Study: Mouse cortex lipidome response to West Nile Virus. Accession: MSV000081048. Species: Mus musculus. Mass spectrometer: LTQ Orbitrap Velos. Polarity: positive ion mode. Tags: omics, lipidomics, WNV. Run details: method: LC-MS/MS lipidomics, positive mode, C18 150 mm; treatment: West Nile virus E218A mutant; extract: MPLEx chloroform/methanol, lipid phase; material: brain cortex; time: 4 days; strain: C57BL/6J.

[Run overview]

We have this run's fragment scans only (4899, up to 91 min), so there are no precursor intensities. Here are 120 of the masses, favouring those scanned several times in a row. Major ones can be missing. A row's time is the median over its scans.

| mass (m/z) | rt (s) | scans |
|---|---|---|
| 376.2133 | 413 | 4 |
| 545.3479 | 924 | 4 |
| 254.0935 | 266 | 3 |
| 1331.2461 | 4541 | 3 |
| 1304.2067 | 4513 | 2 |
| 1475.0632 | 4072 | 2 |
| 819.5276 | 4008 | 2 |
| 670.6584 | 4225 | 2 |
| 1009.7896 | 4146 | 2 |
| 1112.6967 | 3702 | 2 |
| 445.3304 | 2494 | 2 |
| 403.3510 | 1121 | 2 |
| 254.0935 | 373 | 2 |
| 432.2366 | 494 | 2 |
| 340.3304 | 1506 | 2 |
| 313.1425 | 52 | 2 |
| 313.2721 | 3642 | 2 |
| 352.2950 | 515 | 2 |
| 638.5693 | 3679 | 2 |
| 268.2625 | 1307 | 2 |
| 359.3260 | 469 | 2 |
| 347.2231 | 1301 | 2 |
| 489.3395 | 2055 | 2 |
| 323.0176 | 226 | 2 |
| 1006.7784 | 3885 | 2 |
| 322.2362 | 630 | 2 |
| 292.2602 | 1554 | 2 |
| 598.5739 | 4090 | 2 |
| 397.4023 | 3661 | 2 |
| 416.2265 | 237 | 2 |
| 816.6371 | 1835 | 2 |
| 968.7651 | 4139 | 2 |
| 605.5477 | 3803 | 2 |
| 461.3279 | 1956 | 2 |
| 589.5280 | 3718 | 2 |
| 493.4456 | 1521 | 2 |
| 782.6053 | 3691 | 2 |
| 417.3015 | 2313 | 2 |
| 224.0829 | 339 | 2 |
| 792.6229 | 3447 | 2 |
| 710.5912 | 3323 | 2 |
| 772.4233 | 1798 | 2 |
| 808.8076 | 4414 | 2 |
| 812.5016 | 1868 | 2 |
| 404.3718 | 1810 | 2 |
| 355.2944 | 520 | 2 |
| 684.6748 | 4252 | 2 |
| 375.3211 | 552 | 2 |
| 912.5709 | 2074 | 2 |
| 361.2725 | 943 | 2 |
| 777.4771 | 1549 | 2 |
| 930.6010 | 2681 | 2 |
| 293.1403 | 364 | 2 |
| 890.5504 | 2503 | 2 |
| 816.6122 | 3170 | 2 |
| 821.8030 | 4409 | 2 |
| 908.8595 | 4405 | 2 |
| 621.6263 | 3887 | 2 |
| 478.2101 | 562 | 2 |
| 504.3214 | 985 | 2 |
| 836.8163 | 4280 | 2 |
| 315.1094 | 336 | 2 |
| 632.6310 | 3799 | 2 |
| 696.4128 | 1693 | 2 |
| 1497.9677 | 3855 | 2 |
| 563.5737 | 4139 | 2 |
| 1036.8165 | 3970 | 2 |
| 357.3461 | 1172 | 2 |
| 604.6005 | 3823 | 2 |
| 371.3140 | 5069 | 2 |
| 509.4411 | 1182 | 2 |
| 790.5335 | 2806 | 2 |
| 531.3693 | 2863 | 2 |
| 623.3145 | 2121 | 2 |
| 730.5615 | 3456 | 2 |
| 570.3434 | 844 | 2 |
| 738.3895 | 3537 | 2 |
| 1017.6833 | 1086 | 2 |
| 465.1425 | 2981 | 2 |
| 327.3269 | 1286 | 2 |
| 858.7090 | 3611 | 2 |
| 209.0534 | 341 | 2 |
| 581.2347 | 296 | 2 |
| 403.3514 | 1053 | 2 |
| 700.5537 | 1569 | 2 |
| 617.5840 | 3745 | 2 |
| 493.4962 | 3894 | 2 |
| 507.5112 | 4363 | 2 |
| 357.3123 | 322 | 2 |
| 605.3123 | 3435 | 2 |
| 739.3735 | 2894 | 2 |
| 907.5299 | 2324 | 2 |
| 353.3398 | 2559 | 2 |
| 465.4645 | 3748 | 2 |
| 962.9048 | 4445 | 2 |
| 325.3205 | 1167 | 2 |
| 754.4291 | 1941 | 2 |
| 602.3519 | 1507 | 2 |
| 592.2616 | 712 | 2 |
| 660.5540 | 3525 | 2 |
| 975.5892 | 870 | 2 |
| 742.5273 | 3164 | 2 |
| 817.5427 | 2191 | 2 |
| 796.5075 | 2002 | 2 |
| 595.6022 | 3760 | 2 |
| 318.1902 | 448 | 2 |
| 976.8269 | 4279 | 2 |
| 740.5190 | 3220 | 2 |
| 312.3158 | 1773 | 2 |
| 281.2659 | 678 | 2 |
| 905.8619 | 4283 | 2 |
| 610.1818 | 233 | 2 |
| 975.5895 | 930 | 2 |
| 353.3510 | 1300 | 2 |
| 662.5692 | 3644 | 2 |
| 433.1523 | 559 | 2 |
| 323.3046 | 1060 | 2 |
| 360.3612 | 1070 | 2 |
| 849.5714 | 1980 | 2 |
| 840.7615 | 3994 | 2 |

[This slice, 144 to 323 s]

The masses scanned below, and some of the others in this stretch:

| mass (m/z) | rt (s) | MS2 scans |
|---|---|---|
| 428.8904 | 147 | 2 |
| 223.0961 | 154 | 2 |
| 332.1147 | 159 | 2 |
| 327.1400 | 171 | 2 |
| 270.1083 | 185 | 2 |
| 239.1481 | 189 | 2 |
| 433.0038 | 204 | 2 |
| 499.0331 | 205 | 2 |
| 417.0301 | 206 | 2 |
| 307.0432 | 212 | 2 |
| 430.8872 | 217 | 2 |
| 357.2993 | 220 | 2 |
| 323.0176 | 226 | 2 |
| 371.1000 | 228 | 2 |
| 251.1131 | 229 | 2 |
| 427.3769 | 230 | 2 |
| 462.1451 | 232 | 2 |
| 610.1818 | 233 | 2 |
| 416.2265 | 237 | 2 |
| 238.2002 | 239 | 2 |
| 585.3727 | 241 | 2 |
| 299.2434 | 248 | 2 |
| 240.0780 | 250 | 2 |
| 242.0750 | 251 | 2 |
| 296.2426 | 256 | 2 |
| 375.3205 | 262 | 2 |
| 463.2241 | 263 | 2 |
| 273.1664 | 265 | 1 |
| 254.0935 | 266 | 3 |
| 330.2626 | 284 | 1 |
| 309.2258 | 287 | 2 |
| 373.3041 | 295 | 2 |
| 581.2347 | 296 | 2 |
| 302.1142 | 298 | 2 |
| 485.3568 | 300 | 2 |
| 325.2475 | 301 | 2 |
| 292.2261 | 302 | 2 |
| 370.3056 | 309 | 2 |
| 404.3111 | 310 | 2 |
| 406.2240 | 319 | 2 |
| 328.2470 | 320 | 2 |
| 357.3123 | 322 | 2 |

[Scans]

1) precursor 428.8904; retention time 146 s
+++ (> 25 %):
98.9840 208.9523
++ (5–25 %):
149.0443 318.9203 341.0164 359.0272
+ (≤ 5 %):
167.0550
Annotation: Likely Tris(1,3-dichloro-2-propyl) phosphate, O=P(OC(CCl)CCl)(OC(CCl)CCl)OC(CCl)CCl or a close isomer (C9H15Cl6O4P, [M+H]+). Estimated probability 0.77. Likely class: Organic phosphoric acids and derivatives.
Assigned peaks: 208.9523 C3H8Cl2O4P+; 318.9203 C6H12Cl4O4P+
Ranked candidates for C9H15Cl6O4P [M+H]+: Tris(1,3-dichloro-2-propyl) phosphate, O=P(OC(CCl)CCl)(OC(CCl)CCl)OC(CCl)CCl, p=0.40; not listed, p=0.60

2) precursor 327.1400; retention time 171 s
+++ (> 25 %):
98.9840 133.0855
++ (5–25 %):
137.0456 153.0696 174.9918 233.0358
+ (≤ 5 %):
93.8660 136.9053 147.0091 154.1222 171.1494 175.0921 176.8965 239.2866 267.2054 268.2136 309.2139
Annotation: Fragments with one fitting formula: 137.0456 C5H5N4O+, 133.0855 C6H13O3+.

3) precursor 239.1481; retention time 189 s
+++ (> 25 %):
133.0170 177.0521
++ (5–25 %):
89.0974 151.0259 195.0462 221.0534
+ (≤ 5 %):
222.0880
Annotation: Ion formula C10H23O6+; adduct and structure open. A better scan would help confirm this. Much of the strong signal is not assigned to this ion.

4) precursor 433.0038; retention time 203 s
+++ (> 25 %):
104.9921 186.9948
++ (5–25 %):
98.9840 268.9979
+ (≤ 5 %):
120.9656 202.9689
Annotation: Likely salt cluster ion: C10H15O10Na6+. Estimated probability 0.87.

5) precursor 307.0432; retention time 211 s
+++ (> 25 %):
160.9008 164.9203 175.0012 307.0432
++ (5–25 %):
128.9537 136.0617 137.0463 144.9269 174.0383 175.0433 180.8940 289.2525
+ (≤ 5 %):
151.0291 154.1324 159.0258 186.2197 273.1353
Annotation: Ion formula probably C14H11O8+. A better scan would help confirm this.

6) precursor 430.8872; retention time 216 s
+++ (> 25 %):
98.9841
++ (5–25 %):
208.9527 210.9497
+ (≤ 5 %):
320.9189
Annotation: Likely inorganic or metal-containing ion. Estimated probability 0.80.

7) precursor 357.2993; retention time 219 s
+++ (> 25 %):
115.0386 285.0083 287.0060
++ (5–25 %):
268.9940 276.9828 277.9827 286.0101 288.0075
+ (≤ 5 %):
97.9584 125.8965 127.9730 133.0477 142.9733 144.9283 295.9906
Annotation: C21H41O4+; most likely C21H40O4 as [M+H]+. No structure assigned.

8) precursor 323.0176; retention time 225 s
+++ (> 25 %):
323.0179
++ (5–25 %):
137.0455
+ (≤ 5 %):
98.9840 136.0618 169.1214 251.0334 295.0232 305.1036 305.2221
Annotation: Mass differences fit CO to 295.0232. Fragments with one fitting formula: 137.0455 C5H5N4O+.

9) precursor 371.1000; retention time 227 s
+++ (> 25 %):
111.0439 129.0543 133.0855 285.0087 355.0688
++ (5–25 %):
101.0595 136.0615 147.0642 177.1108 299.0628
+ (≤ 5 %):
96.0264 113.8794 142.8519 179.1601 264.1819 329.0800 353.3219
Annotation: Likely siloxane background ion. Estimated probability 0.95.

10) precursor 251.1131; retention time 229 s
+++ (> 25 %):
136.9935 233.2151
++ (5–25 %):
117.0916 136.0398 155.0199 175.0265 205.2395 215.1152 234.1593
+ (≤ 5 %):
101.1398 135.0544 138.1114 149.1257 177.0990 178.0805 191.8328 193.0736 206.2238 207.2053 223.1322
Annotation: Ion formula probably C11H15N4O3+. A better scan would help confirm this. Much of the strong signal is not assigned to this ion.

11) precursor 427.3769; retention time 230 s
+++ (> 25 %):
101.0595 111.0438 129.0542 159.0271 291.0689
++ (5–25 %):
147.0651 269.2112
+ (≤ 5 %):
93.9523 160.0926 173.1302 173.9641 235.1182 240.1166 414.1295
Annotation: C26H51O4+; most likely C26H50O4 as [M+H]+. No structure assigned. Estimated probability 0.94. Likely class: Fatty Acyls.
Assigned peaks: 101.0595 C5H9O2+; 111.0438 C6H7O2+; 129.0542 C6H9O3+; 147.0651 C6H11O4+; 269.2112 C16H29O3+
Ranked candidates for C26H50O4 [M+H]+: bis(8-methylnonyl) hexanedioate, CC(C)CCCCCCCOC(=O)CCCCC(=O)OCCCCCCCC(C)C, p=0.21; didecyl hexanedioate, CCCCCCCCCCOC(=O)CCCCC(=O)OCCCCCCCCCC, p=0.08; bis(5-methyl-2-propan-2-ylhexyl) hexanedioate, CC(C)CCC(COC(=O)CCCCC(=O)OCC(CCC(C)C)C(C)C)C(C)C, p=0.03; not listed, p=0.68

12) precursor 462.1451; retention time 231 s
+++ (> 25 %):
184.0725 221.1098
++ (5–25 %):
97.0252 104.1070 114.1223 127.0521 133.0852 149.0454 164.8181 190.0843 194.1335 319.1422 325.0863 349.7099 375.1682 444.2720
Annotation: Fragments with one fitting formula: 149.0454 C6H5N4O+, 104.1070 C5H14NO+.

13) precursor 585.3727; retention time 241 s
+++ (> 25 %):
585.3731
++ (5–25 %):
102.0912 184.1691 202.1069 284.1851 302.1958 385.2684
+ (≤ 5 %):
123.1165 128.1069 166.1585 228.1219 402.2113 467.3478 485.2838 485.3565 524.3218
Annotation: C30H53N2O9+; most likely C30H52N2O9 as [M+H]+. No structure assigned. Estimated probability 0.72.
Assigned peaks: 102.0912 C5H12NO+; 123.1165 C9H15+; 128.1069 C7H14NO+; 184.1691 C11H22NO+; 202.1069 C9H16NO4+; 284.1851 C15H26NO4+; 302.1958 C15H28NO5+; 385.2684 C20H37N2O5+; 402.2113 C19H32NO8+; 467.3478 C26H47N2O5+; 485.2838 C24H41N2O8+; 485.3565 C26H49N2O6+; 585.3731 C30H53N2O9+ precursor

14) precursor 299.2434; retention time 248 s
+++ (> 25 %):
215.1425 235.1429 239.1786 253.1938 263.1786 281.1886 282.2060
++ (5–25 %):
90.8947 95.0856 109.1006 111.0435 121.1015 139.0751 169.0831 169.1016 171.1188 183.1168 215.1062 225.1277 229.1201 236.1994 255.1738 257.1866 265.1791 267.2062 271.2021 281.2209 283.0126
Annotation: Fragments with one fitting formula: 109.1006 C8H13+, 95.0856 C7H11+.

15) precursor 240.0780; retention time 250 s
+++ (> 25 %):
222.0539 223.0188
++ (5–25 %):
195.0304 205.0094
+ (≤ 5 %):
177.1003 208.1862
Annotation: Ion formula C12H15ClNO2+; adduct and structure open. A better scan would help confirm this. Much of the strong signal is not assigned to this ion.

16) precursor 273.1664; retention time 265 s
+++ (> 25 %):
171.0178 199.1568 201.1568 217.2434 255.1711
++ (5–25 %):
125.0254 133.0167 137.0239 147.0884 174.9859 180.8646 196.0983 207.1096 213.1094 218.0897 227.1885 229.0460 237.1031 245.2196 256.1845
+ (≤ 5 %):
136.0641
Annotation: Ion formula probably C12H26NaO5+. This ion alone may not settle the call. Much of the strong signal is not assigned to this ion.

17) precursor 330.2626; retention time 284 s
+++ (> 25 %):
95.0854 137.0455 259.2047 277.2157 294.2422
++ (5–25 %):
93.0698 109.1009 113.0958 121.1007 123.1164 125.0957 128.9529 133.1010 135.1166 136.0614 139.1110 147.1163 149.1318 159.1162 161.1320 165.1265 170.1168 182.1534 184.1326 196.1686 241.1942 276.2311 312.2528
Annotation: Ion formula C18H36NO4+; adduct and structure open. Estimated probability 1.00. Likely class: Fatty Acyls.
Assigned peaks: 93.0698 C7H9+; 95.0854 C7H11+; 109.1009 C8H13+; 113.0958 C7H13O+; 121.1007 C9H13+; 123.1164 C9H15+; 125.0957 C8H13O+; 133.1010 C10H13+; 135.1166 C10H15+; 139.1110 C9H15O+; 147.1163 C11H15+; 149.1318 C11H17+; 159.1162 C12H15+; 161.1320 C12H17+; 165.1265 C11H17O+; 170.1168 C9H16NO2+; 182.1534 C11H20NO+; 184.1326 C10H18NO2+; 196.1686 C12H22NO+; 241.1942 C18H25+; 259.2047 C18H27O+; 276.2311 C18H30NO+ (loss of 3 H2O); 277.2157 C18H29O2+ (loss of 2 H2O + NH3); 294.2422 C18H32NO2+ (loss of 2 H2O); 312.2528 C18H34NO3+ (loss of H2O)

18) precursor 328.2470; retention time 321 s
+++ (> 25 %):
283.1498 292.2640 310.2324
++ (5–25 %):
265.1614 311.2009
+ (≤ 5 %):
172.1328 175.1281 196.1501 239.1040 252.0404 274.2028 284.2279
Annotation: Ion formula C18H34NO4+; adduct and structure open. A better scan would help confirm this.

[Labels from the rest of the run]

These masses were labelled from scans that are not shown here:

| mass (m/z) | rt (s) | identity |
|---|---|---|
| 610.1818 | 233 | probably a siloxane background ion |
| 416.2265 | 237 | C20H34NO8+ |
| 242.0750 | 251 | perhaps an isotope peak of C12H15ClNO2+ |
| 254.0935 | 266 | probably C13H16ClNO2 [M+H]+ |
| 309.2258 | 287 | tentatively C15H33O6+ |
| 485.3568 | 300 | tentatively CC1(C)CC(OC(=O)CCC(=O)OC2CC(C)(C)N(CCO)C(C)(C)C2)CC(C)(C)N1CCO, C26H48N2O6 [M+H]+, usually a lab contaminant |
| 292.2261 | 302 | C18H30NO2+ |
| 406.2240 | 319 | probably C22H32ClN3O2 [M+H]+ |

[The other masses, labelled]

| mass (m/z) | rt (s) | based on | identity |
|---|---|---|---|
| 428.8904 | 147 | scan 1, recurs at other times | likely Tris(1,3-dichloro-2-propyl) phosphate or an isomer, C9H15Cl6O4P [M+H]+, usually a lab contaminant (perhaps background, or a peak's tail) |
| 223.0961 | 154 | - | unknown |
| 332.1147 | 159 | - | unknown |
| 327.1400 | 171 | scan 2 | unknown |
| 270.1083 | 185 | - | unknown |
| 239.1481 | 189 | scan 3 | probably C10H23O6+ (the spectrum may be mixed) |
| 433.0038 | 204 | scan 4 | probably a salt cluster ion |
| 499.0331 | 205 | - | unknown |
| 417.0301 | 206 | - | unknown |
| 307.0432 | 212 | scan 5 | tentatively C14H11O8+ |
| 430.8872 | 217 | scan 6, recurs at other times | probably an inorganic or metal-containing ion (perhaps background, or a peak's tail) |
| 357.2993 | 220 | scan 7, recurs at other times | probably C21H40O4 [M+H]+ (perhaps background, or a peak's tail) |
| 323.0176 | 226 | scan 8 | unknown |
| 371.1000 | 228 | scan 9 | probably a siloxane background ion |
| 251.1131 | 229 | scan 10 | tentatively C11H15N4O3+ (the spectrum may be mixed) |
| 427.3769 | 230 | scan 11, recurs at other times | probably C26H50O4 [M+H]+ (perhaps background, or a peak's tail) |
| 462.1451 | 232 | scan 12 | unknown |
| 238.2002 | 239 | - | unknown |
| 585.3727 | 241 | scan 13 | probably C30H52N2O9 [M+H]+ |
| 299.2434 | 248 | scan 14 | unknown |
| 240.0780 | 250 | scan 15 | probably C12H15ClNO2+ (the spectrum may be mixed) |
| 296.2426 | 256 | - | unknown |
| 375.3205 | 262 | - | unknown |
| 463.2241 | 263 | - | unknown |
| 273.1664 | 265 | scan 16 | tentatively C12H26NaO5+ (the spectrum may be mixed) |
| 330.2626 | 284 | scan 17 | C18H36NO4+ |
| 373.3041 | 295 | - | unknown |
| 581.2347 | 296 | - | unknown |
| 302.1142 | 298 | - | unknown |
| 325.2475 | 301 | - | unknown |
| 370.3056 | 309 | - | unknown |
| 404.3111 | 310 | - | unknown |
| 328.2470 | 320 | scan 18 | probably C18H34NO4+ |
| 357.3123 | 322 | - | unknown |